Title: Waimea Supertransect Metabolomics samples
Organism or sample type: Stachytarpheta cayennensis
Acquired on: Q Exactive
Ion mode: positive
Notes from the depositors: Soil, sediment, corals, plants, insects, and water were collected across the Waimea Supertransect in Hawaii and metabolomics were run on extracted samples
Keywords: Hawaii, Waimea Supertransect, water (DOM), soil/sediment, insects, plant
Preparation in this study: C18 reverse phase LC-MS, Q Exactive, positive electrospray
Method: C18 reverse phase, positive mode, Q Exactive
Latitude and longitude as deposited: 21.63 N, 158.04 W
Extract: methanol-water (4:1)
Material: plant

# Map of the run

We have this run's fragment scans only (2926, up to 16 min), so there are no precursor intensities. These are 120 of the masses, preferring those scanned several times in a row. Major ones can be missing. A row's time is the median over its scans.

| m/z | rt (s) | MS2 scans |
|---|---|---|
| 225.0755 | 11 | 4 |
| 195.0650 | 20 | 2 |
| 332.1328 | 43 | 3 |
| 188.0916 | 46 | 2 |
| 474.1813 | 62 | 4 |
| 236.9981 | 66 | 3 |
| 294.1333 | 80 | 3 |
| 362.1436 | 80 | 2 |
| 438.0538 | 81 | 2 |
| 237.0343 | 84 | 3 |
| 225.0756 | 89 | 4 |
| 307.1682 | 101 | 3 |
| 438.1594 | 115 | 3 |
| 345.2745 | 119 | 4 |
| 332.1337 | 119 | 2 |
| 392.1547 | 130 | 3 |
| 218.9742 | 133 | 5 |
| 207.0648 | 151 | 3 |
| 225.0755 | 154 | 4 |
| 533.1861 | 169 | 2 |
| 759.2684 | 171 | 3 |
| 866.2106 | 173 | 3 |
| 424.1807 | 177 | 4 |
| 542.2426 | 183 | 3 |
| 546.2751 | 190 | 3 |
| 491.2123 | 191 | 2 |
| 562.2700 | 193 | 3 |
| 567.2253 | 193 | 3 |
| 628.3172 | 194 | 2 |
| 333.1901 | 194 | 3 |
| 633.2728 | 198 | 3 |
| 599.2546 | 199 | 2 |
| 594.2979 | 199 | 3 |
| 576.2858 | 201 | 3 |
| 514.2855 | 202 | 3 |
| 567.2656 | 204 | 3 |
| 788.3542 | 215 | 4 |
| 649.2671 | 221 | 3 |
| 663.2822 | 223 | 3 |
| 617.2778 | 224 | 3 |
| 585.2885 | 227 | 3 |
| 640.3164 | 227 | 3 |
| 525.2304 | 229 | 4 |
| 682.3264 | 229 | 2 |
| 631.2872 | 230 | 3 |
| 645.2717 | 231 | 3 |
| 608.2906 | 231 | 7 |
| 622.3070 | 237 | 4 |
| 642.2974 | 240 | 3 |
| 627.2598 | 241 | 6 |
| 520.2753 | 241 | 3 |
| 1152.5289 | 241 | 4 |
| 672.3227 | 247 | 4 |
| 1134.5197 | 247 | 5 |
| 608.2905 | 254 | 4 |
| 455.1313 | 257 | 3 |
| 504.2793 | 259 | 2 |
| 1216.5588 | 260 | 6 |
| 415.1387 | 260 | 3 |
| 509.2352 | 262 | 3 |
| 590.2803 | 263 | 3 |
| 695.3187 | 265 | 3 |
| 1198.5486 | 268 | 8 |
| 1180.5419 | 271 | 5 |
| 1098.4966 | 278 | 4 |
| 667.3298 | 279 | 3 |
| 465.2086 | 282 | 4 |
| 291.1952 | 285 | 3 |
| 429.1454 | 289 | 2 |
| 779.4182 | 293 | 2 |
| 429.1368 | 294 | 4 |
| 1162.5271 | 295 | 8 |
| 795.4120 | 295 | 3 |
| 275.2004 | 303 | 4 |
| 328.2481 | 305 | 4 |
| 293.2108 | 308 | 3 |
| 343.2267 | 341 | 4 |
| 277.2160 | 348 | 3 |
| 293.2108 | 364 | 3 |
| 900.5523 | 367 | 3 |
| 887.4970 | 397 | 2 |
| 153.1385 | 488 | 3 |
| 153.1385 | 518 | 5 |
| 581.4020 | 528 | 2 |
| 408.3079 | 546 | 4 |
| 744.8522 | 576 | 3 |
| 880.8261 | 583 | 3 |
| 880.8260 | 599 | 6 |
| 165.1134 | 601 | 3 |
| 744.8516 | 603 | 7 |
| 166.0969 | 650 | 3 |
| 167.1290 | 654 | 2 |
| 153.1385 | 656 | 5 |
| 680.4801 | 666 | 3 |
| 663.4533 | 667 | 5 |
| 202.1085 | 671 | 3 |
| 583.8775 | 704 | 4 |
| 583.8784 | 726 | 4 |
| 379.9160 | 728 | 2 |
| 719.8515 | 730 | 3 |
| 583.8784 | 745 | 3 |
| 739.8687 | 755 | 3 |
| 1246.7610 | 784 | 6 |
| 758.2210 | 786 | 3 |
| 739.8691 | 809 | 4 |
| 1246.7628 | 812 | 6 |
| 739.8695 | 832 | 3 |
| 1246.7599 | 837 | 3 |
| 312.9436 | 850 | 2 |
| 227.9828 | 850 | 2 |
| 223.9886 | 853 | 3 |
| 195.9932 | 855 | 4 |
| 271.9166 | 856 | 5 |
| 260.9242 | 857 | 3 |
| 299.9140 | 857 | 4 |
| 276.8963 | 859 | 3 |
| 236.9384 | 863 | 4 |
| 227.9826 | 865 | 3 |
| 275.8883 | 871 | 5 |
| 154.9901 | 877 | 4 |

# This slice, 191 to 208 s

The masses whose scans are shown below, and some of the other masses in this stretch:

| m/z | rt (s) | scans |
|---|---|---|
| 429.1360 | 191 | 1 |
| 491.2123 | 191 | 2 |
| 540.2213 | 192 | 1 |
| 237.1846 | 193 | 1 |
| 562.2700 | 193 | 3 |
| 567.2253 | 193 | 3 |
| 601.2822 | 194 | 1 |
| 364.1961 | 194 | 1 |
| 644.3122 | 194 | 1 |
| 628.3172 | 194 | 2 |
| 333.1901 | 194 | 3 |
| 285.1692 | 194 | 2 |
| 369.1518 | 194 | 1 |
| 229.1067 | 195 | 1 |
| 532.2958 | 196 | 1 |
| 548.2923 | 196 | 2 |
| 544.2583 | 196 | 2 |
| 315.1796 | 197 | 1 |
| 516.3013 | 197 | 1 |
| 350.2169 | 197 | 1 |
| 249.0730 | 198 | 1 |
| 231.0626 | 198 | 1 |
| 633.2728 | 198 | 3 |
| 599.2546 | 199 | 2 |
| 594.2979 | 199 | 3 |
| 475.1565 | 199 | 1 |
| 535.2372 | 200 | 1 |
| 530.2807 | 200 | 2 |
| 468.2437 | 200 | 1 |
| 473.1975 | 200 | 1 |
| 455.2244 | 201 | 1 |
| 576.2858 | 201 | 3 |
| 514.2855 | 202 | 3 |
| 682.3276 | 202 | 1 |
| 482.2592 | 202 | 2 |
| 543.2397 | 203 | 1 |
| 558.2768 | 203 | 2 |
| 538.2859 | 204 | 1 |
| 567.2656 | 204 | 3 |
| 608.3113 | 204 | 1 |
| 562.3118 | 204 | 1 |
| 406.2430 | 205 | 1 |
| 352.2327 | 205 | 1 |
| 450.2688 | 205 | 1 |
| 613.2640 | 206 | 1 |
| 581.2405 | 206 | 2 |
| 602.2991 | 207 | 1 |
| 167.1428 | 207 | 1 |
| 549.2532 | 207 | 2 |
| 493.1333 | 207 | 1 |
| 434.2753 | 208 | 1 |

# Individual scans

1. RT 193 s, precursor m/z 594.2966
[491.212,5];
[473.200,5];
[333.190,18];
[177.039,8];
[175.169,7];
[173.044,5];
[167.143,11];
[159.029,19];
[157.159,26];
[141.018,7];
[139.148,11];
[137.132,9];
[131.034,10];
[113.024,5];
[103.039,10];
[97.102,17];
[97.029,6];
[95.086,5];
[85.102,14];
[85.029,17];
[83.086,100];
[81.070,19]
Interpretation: Ion formula probably C23H48NO16+. Another ion of the same compound would help confirm this. Estimated probability 0.73.
Peaks: 81.070: C6H9+ | 83.086: C6H11+ | 85.029: C4H5O2+ | 85.102: C6H13+ | 95.086: C7H11+ | 97.029: C5H5O2+ | 97.102: C7H13+ | 103.039: C4H7O3+ | 113.024: C5H5O3+ | 131.034: C5H7O4+ | 137.132: C10H17+ | 139.148: C10H19+ | 141.018: C6H5O4+ | 157.159: C10H21O+ | 159.029: C6H7O5+ | 167.143: C11H19O+ | 173.044: C7H9O5+ | 175.169: C10H23O2+ | 177.039: C6H9O6+ | 491.212: C22H35O12+

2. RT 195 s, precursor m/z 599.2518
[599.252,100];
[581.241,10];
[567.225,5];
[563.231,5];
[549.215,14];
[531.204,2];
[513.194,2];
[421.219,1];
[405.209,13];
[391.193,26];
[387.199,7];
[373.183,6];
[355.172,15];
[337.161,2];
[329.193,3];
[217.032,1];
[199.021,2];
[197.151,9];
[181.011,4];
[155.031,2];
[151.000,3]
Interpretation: Tentative formulas, best first: C23H44NaO16+ 0.63. The first would be C23H44O16 as [M+Na]+. Under C23H44NaO16+: peaks explained: 581.241 C23H42NaO15+, 567.225 C22H40NaO15+, 405.209 C17H34NaO9+, 391.193 C16H32NaO9+, 387.199 C17H32NaO8+, 373.183 C16H30NaO8+, 355.172 C16H28NaO7+, 329.193 C15H30NaO6+, 217.032 C6H10NaO7+, 199.021 C6H8NaO6+, 197.151 C10H22NaO2+, 155.031 C5H8NaO4+. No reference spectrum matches.

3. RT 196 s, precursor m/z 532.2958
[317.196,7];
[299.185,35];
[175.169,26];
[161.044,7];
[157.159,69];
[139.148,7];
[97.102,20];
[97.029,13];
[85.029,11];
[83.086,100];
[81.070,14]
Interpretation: Likely formula C22H42O13 ([M+NH4]+, ion C22H46NO13+). This scan alone may not settle the call. Estimated probability 0.73.
Peaks: 81.070: C6H9+ | 83.086: C6H11+ | 85.029: C4H5O2+ | 97.029: C5H5O2+ | 97.102: C7H13+ | 139.148: C10H19+ | 157.159: C10H21O+ | 161.044: C6H9O5+ | 175.169: C10H23O2+
Candidates for C22H42O13 [M+NH4]+, with the chance of each: COC(=O)CCOCCOCCOCCOCCOCCOCCOCCOCCOCC(=O)O (0.19) | O=CCOCCOCCOCCOCCOCCOCCOCCOCCOCCOCC(=O)O (0.10) | CC(=O)OCCOCCOCCOCCOCCOCCOCCOCCOCCOCC(=O)O (0.06) | not listed (0.65)

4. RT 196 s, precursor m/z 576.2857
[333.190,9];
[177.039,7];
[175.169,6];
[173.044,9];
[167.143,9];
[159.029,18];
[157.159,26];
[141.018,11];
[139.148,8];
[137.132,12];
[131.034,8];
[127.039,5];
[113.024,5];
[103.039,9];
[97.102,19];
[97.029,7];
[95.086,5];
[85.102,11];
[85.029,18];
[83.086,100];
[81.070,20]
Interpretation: Likely formula C23H42O15 ([M+NH4]+, ion C23H46NO15+). Estimated probability 0.77.
Peaks: 81.070: C6H9+ | 83.086: C6H11+ | 85.029: C4H5O2+ | 85.102: C6H13+ | 95.086: C7H11+ | 97.029: C5H5O2+ | 97.102: C7H13+ | 103.039: C4H7O3+ | 113.024: C5H5O3+ | 127.039: C6H7O3+ | 131.034: C5H7O4+ | 137.132: C10H17+ | 139.148: C10H19+ | 141.018: C6H5O4+ | 157.159: C10H21O+ | 159.029: C6H7O5+ | 167.143: C11H19O+ | 173.044: C7H9O5+ | 175.169: C10H23O2+ | 177.039: C6H9O6+ | 333.190: C16H29O7+

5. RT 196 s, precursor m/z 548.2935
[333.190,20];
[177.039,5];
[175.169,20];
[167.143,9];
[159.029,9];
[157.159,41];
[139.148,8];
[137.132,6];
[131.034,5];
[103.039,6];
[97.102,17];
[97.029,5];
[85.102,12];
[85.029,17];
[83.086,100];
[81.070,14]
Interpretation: Low-mass fragments fit 157.159 C10H21O+, 139.148 C10H19+, 137.132 C10H17+, 103.039 C4H7O3+, 97.102 C7H13+, 85.102 C6H13+, 85.029 C4H5O2+, 83.086 C6H11+, 81.070 C6H9+. No formula scored well. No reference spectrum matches.

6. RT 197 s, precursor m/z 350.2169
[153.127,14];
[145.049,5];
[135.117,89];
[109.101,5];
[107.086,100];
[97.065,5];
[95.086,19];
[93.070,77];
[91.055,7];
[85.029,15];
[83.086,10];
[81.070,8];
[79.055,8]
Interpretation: Likely formula C16H28O7 ([M+NH4]+, ion C16H32NO7+). Estimated probability 0.99. Likely class: Prenol lipids.
Peaks: 79.055: C6H7+ | 81.070: C6H9+ | 83.086: C6H11+ | 85.029: C4H5O2+ | 91.055: C7H7+ | 93.070: C7H9+ | 95.086: C7H11+ | 97.065: C6H9O+ | 107.086: C8H11+ | 109.101: C8H13+ | 135.117: C10H15+ | 145.049: C6H9O4+ | 153.127: C10H17O+ (loss of C6H15NO6)
Candidates for C16H28O7 [M+NH4]+, with the chance of each: CC(C)C1(OC2OC(CO)C(O)C(O)C2O)CC=C(CO)CC1 (0.05) | CC(C)=CCC(O)C(C)=CCOC1OC(CO)C(O)C(O)C1O (0.05) | not listed (0.90)

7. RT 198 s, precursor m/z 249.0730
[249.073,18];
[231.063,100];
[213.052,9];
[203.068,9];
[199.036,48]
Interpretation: Tentatively Genipin, COC(=O)C1=COC(O)C2C(CO)=CCC12 (C11H14O5, [M+Na]+). Estimated probability 0.58. Likely class: Prenol lipids.
Peaks: 203.068: C10H12NaO3+ (loss of CH2O2) | 231.063: C11H12NaO4+ (loss of H2O) | 249.073: precursor
Candidates for C11H14O5 [M+Na]+, with the chance of each: Genipin, COC(=O)C1=COC(O)C2C(CO)=CCC12 (0.58) | COC(=O)C1=C2CCC(C)=C2C(O)OC1O (0.07) | not listed (0.35)

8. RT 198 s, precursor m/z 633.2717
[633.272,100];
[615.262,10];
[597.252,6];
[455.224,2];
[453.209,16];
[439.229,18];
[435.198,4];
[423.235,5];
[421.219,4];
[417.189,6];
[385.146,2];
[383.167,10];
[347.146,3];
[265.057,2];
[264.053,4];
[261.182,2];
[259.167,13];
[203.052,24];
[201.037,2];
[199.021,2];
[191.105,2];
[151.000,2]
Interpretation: Likely formula C27H46O15 ([M+Na]+, ion C27H46NaO15+). Estimated probability 0.96.
Peaks: 151.000: C5H4NaO4+ | 191.105: C10H16NaO2+ | 199.021: C6H8NaO6+ | 201.037: C6H10NaO6+ | 203.052: C6H12NaO6+ | 259.167: C15H24NaO2+ | 261.182: C15H26NaO2+ | 383.167: C17H28NaO8+ | 423.235: C21H36NaO7+ | 435.198: C21H32NaO8+ (loss of C6H14O7) | 439.229: C21H36NaO8+ (loss of C6H10O7) | 453.209: C21H34NaO9+ (loss of C6H12O6) | 615.262: C27H44NaO14+ (loss of H2O) | 633.272: precursor

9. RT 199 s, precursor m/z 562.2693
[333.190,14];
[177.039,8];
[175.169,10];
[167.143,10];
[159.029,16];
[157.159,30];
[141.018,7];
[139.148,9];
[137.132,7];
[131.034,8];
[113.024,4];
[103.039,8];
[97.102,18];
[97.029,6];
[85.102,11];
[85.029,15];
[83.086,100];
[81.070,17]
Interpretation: Likely formula C22H40O15 ([M+NH4]+, ion C22H44NO15+). Estimated probability 0.82.
Peaks: 81.070: C6H9+ | 83.086: C6H11+ | 85.029: C4H5O2+ | 85.102: C6H13+ | 97.029: C5H5O2+ | 97.102: C7H13+ | 103.039: C4H7O3+ | 113.024: C5H5O3+ | 131.034: C5H7O4+ | 137.132: C10H17+ | 139.148: C10H19+ | 141.018: C6H5O4+ | 157.159: C10H21O+ | 159.029: C6H7O5+ | 167.143: C11H19O+ | 175.169: C10H23O2+ | 177.039: C6H9O6+ | 333.190: C16H29O7+

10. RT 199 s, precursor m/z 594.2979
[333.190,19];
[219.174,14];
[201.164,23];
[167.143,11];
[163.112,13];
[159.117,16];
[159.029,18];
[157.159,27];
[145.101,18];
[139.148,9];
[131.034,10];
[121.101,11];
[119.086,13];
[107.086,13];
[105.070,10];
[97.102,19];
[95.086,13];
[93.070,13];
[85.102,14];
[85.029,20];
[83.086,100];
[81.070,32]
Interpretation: Low-mass fragments fit 163.112 C11H15O+, 159.117 C12H15+, 157.159 C10H21O+, 145.101 C11H13+, 139.148 C10H19+, 121.101 C9H13+, 119.086 C9H11+, 107.086 C8H11+, 105.070 C8H9+, 97.102 C7H13+, 95.086 C7H11+, 93.070 C7H9+, 85.102 C6H13+, 85.029 C4H5O2+, 83.086 C6H11+, 81.070 C6H9+. No formula scored well. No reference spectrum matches.

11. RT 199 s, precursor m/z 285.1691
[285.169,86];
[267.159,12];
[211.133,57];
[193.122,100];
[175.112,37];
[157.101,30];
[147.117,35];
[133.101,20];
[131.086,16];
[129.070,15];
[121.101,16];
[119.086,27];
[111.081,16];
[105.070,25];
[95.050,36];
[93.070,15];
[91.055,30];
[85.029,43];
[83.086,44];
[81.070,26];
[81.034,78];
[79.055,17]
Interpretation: Composition C15H25O5+; not identified further. Estimated probability 1.00. Likely class: Fatty Acyls.
Peaks: 79.055: C6H7+ | 81.034: C5H5O+ | 81.070: C6H9+ | 83.086: C6H11+ | 85.029: C4H5O2+ | 91.055: C7H7+ (loss of C8H18O5) | 93.070: C7H9+ (loss of C8H16O5) | 95.050: C6H7O+ (loss of C9H18O4) | 105.070: C8H9+ (loss of C7H16O5) | 111.081: C7H11O+ (loss of C8H14O4) | 119.086: C9H11+ (loss of C6H14O5) | 121.101: C9H13+ (loss of C6H12O5) | 129.070: C10H9+ | 131.086: C10H11+ | 133.101: C10H13+ (loss of C5H12O5) | 147.117: C11H15+ (loss of C4H10O5) | 157.101: C12H13+ | 175.112: C12H15O+ | 193.122: C12H17O2+ (loss of C3H8O3) | 211.133: C12H19O3+ (loss of C3H6O2) | 267.159: C15H23O4+ (loss of H2O) | 285.169: precursor

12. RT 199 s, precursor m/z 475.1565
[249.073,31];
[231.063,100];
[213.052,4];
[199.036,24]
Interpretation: Elutes with scan 7, and the two masses fit one molecule, C11H14O5, as [M+Na]+ there and [2M+Na]+ here. So this ion is probably C22H28NaO10+.
Peaks: 199.036: C10H8NaO3+ | 213.052: C11H10NaO3+ | 231.063: C11H12NaO4+ | 249.073: C11H14NaO5+

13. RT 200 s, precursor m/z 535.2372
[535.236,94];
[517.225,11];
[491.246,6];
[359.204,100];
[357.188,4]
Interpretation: Likely formula C22H40O13 ([M+Na]+, ion C22H40NaO13+). Another ion of the same compound would help confirm this. Estimated probability 0.76.
Peaks: 357.188: C16H30NaO7+ (loss of C6H10O6) | 359.204: C16H32NaO7+ (loss of C6H8O6) | 491.246: C21H40NaO11+ (loss of CO2) | 517.225: C22H38NaO12+ (loss of H2O) | 535.236: precursor

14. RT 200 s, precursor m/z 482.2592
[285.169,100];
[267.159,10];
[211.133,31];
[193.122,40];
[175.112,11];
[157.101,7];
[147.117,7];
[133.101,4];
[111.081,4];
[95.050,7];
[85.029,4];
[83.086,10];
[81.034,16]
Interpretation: Likely formula C21H36O11 ([M+NH4]+, ion C21H40NO11+). Estimated probability 0.98.
Peaks: 81.034: C5H5O+ | 83.086: C6H11+ | 85.029: C4H5O2+ | 95.050: C6H7O+ | 111.081: C7H11O+ | 133.101: C10H13+ | 147.117: C11H15+ | 157.101: C12H13+ | 175.112: C12H15O+ | 193.122: C12H17O2+ | 211.133: C12H19O3+ | 285.169: C15H25O5+ (loss of C6H15NO6)

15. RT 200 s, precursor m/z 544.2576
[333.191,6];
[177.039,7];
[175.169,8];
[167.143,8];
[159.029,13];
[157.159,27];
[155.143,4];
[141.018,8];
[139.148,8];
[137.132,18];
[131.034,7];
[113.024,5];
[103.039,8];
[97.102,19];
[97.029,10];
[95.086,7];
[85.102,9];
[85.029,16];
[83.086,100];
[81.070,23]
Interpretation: Ion formula probably C22H42NO14+. Another ion of the same compound would help confirm this. Estimated probability 0.72.
Peaks: 81.070: C6H9+ | 83.086: C6H11+ | 85.029: C4H5O2+ | 85.102: C6H13+ | 95.086: C7H11+ | 97.029: C5H5O2+ | 97.102: C7H13+ | 103.039: C4H7O3+ | 113.024: C5H5O3+ | 131.034: C5H7O4+ | 137.132: C10H17+ | 139.148: C10H19+ | 141.018: C6H5O4+ | 155.143: C10H19O+ | 157.159: C10H21O+ | 159.029: C6H7O5+ | 167.143: C11H19O+ | 175.169: C10H23O2+ | 177.039: C6H9O6+ | 333.191: C16H29O7+

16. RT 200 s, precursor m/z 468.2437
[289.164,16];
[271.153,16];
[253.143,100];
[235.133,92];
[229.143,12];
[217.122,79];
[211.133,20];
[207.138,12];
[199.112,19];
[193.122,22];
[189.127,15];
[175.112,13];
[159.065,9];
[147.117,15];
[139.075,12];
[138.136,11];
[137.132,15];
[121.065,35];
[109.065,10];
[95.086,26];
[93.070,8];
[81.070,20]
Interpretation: Likely formula C20H34O11 ([M+NH4]+, ion C20H38NO11+). Estimated probability 0.99.
Peaks: 81.070: C6H9+ | 93.070: C7H9+ | 95.086: C7H11+ | 109.065: C7H9O+ | 121.065: C8H9O+ | 137.132: C10H17+ | 139.075: C8H11O2+ | 147.117: C11H15+ | 159.065: C7H11O4+ | 175.112: C12H15O+ | 189.127: C13H17O+ | 193.122: C12H17O2+ | 199.112: C14H15O+ | 207.138: C13H19O2+ | 211.133: C12H19O3+ | 217.122: C14H17O2+ | 229.143: C12H21O4+ | 235.133: C14H19O3+ | 253.143: C14H21O4+

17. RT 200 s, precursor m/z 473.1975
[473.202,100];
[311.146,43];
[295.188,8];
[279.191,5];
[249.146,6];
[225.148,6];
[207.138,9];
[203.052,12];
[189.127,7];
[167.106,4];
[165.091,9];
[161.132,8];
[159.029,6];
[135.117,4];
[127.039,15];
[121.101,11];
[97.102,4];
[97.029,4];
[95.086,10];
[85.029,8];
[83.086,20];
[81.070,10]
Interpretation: Elutes with scan 16, and the two masses fit one molecule, C20H34O11, as [M+NH4]+ there and [M+Na]+ here. So this ion is probably C20H34NaO11+.
Peaks: 81.070: C6H9+ | 83.086: C6H11+ | 85.029: C4H5O2+ | 95.086: C7H11+ | 97.029: C5H5O2+ | 97.102: C7H13+ | 121.101: C9H13+ | 127.039: C6H7O3+ | 135.117: C10H15+ | 159.029: C6H7O5+ | 161.132: C12H17+ | 165.091: C10H13O2+ | 167.106: C10H15O2+ | 189.127: C13H17O+ | 203.052: C6H12NaO6+ | 207.138: C13H19O2+ | 225.148: C13H21O3+ | 249.146: C13H22NaO3+ | 295.188: C15H28NaO4+ (loss of C5H6O7) | 311.146: C14H24NaO6+ (loss of C6H10O5) | 473.202: precursor

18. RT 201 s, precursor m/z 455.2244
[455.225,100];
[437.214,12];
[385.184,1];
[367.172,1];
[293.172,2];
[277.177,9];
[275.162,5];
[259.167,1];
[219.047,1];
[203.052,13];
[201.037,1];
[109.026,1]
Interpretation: Likely formula C21H36O9 ([M+Na]+, ion C21H36NaO9+). Estimated probability 0.96.
Peaks: 109.026: C4H6NaO2+ | 201.037: C6H10NaO6+ | 203.052: C6H12NaO6+ | 259.167: C15H24NaO2+ (loss of C6H12O7) | 275.162: C15H24NaO3+ (loss of C6H12O6) | 277.177: C15H26NaO3+ (loss of C6H10O6) | 367.172: C17H28NaO7+ (loss of C4H8O2) | 385.184: C17H30NaO8+ (loss of C4H6O) | 437.214: C21H34NaO8+ (loss of H2O) | 455.225: precursor

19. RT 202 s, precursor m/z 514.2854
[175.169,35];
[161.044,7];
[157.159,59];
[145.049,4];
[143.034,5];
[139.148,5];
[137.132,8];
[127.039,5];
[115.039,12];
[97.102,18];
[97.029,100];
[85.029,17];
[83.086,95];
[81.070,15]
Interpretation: Likely formula C22H40O12 ([M+NH4]+, ion C22H44NO12+). Estimated probability 0.99.
Peaks: 81.070: C6H9+ | 83.086: C6H11+ | 85.029: C4H5O2+ | 97.029: C5H5O2+ | 97.102: C7H13+ | 115.039: C5H7O3+ | 127.039: C6H7O3+ | 137.132: C10H17+ | 139.148: C10H19+ | 143.034: C6H7O4+ | 145.049: C6H9O4+ | 157.159: C10H21O+ | 161.044: C6H9O5+ | 175.169: C10H23O2+

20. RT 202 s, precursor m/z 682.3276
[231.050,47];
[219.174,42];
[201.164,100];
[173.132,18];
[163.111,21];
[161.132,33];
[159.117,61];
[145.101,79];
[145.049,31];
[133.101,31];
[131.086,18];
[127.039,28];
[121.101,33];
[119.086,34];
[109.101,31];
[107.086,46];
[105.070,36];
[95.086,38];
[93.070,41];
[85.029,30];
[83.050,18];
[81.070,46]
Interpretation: Ion formula probably C30H52NO16+. Estimated probability 0.75.
Peaks: 81.070: C6H9+ | 83.050: C5H7O+ | 85.029: C4H5O2+ | 93.070: C7H9+ | 95.086: C7H11+ | 105.070: C8H9+ | 107.086: C8H11+ | 109.101: C8H13+ | 119.086: C9H11+ | 121.101: C9H13+ | 127.039: C6H7O3+ | 131.086: C10H11+ | 133.101: C10H13+ | 145.049: C6H9O4+ | 145.101: C11H13+ | 159.117: C12H15+ | 161.132: C12H17+ | 163.111: C11H15O+ | 173.132: C13H17+ | 201.164: C15H21+ | 219.174: C15H23O+ | 231.050: C9H11O7+

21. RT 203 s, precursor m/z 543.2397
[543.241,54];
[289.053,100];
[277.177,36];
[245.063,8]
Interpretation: Likely formula C24H40O12 ([M+Na]+, ion C24H40NaO12+). Estimated probability 0.94.
Peaks: 245.063: C8H14NaO7+ | 277.177: C15H26NaO3+ | 289.053: C9H14NaO9+ | 543.241: precursor

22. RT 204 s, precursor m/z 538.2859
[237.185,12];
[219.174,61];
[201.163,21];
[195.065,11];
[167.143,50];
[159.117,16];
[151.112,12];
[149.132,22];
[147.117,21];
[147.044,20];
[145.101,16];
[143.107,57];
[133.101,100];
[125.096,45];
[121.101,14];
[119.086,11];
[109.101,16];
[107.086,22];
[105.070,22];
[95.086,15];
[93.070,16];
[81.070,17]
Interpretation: Comes out with scan 21, and together they fit one molecule, C24H40O12, as [M+Na]+ there and [M+NH4]+ here. So this ion is probably C24H44NO12+.
Peaks: 81.070: C6H9+ | 93.070: C7H9+ | 95.086: C7H11+ | 105.070: C8H9+ | 107.086: C8H11+ | 109.101: C8H13+ | 119.086: C9H11+ | 121.101: C9H13+ | 125.096: C8H13O+ | 133.101: C10H13+ | 143.107: C8H15O2+ | 145.101: C11H13+ | 147.044: C9H7O2+ | 147.117: C11H15+ | 149.132: C11H17+ | 151.112: C10H15O+ | 159.117: C12H15+ | 167.143: C11H19O+ | 195.065: C10H11O4+ | 201.163: C15H21+ | 219.174: C15H23O+ | 237.185: C15H25O2+

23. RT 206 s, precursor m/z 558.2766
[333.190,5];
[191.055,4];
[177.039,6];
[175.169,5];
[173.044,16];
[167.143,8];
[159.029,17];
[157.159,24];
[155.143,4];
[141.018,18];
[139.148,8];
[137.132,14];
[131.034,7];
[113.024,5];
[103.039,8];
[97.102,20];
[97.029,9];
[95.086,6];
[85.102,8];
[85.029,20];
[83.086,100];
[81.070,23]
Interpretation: Ion formula probably C23H44NO14+. Another ion of the same compound would help confirm this. Estimated probability 0.63.
Peaks: 81.070: C6H9+ | 83.086: C6H11+ | 85.029: C4H5O2+ | 85.102: C6H13+ | 95.086: C7H11+ | 97.029: C5H5O2+ | 97.102: C7H13+ | 103.039: C4H7O3+ | 113.024: C5H5O3+ | 131.034: C5H7O4+ | 137.132: C10H17+ | 139.148: C10H19+ | 141.018: C6H5O4+ | 155.143: C10H19O+ | 157.159: C10H21O+ | 159.029: C6H7O5+ | 167.143: C11H19O+ | 173.044: C7H9O5+ | 175.169: C10H23O2+ | 177.039: C6H9O6+ | 191.055: C7H11O6+ | 333.190: C16H29O7+

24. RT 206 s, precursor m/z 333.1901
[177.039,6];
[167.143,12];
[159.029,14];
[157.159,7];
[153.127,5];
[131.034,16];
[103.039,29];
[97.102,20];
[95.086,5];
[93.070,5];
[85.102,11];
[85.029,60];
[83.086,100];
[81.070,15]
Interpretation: Comes out with scan 6, and together they fit one molecule, C16H28O7, as [M+NH4]+ there and [M+H]+ here. The ion is then C16H29O7+.
Peaks: 81.070: C6H9+ | 83.086: C6H11+ | 85.029: C4H5O2+ | 85.102: C6H13+ | 93.070: C7H9+ | 95.086: C7H11+ | 97.102: C7H13+ | 103.039: C4H7O3+ | 131.034: C5H7O4+ | 153.127: C10H17O+ (loss of C6H12O6) | 157.159: C10H21O+ (loss of C6H8O6) | 159.029: C6H7O5+ (loss of C10H22O2) | 167.143: C11H19O+ (loss of C5H10O6) | 177.039: C6H9O6+ (loss of C10H20O)

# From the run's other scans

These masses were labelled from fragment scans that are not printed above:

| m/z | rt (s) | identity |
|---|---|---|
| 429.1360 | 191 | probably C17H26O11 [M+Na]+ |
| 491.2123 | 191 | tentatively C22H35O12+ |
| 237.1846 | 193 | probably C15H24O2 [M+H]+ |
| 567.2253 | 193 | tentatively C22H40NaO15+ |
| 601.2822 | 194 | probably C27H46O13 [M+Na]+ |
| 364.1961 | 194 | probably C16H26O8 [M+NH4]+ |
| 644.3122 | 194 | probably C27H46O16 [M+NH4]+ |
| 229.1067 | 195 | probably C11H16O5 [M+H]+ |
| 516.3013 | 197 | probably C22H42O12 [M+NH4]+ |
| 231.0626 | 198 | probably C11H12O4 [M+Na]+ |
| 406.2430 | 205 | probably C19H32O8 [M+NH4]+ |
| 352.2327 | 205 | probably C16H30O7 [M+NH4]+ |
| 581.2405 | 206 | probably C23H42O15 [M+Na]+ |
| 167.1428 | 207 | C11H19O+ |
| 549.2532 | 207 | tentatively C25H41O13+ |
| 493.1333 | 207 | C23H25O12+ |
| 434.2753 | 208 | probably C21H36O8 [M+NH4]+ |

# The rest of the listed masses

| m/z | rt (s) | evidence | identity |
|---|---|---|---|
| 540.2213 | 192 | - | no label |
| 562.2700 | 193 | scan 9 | probably C22H40O15 [M+NH4]+ |
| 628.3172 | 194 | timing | probably [M+NH4]+ of the molecule that gives 633.2728 (C27H46O15) |
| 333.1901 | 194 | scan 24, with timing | probably [M+H]+ of the molecule that gives 350.2169 (C16H28O7) |
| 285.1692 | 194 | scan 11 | C15H25O5+ |
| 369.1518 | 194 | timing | probably [M+Na]+ of the molecule that gives 364.1961 (C16H26O8) |
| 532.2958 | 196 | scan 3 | probably C22H42O13 [M+NH4]+ |
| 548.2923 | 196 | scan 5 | no label |
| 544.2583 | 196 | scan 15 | tentatively C22H42NO14+ |
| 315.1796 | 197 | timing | probably [M+H-H2O]+ of the molecule that gives 350.2169 (C16H28O7) |
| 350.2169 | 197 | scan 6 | probably C16H28O7 [M+NH4]+ |
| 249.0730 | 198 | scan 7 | tentatively Genipin, C11H14O5 [M+Na]+ |
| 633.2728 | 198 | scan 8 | probably C27H46O15 [M+Na]+ |
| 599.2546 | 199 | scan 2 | no label |
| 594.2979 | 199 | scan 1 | tentatively C23H48NO16+ |
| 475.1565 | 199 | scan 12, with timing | probably [2M+Na]+ of the molecule that gives 249.0730 (tentatively Genipin) |
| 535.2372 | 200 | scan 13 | probably C22H40O13 [M+Na]+ |
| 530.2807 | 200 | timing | probably [M+NH4]+ of the molecule that gives 535.2372 (C22H40O13) |
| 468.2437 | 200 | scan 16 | probably C20H34O11 [M+NH4]+ |
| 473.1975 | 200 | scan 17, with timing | probably [M+Na]+ of the molecule that gives 468.2437 (C20H34O11) |
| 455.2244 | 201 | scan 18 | probably C21H36O9 [M+Na]+ |
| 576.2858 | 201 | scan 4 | probably C23H42O15 [M+NH4]+ |
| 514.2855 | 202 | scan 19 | probably C22H40O12 [M+NH4]+ |
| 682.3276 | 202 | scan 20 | tentatively C30H52NO16+ |
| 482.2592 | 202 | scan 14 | probably C21H36O11 [M+NH4]+ |
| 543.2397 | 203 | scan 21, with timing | probably [M+Na]+ of the molecule that gives 538.2859 (C24H40O12) |
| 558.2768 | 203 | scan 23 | tentatively C23H44NO14+ |
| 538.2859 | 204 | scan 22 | probably C24H40O12 [M+NH4]+ |
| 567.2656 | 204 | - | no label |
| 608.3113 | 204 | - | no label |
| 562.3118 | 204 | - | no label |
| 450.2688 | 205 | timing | probably [M+NH4]+ of the molecule that gives 455.2244 (C21H36O9) |
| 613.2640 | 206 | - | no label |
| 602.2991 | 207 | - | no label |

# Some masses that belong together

- At 194 s, 2 masses probably come from one molecule, C16H26O8: 364.1961 [M+NH4]+ and 369.1518 [M+Na]+.
- At 197 s, 3 masses probably come from one molecule, C16H28O7: 350.2169 [M+NH4]+, 333.1901 [M+H]+ and 315.1796 [M+H-H2O]+.
- At 198 s, 2 masses probably come from one molecule, tentatively Genipin (C11H14O5): 249.0730 [M+Na]+ and 475.1565 [2M+Na]+.
- At 198 s, 2 masses probably come from one molecule, C27H46O15: 633.2728 [M+Na]+ and 628.3172 [M+NH4]+.
- At 200 s, 2 masses probably come from one molecule, C22H40O13: 535.2372 [M+Na]+ and 530.2807 [M+NH4]+.
- At 200 s, 2 masses probably come from one molecule, C20H34O11: 468.2437 [M+NH4]+ and 473.1975 [M+Na]+.
- At 201 s, 2 masses probably come from one molecule, C21H36O9: 455.2244 [M+Na]+ and 450.2688 [M+NH4]+.
- At 204 s, 2 masses probably come from one molecule, C24H40O12: 538.2859 [M+NH4]+ and 543.2397 [M+Na]+.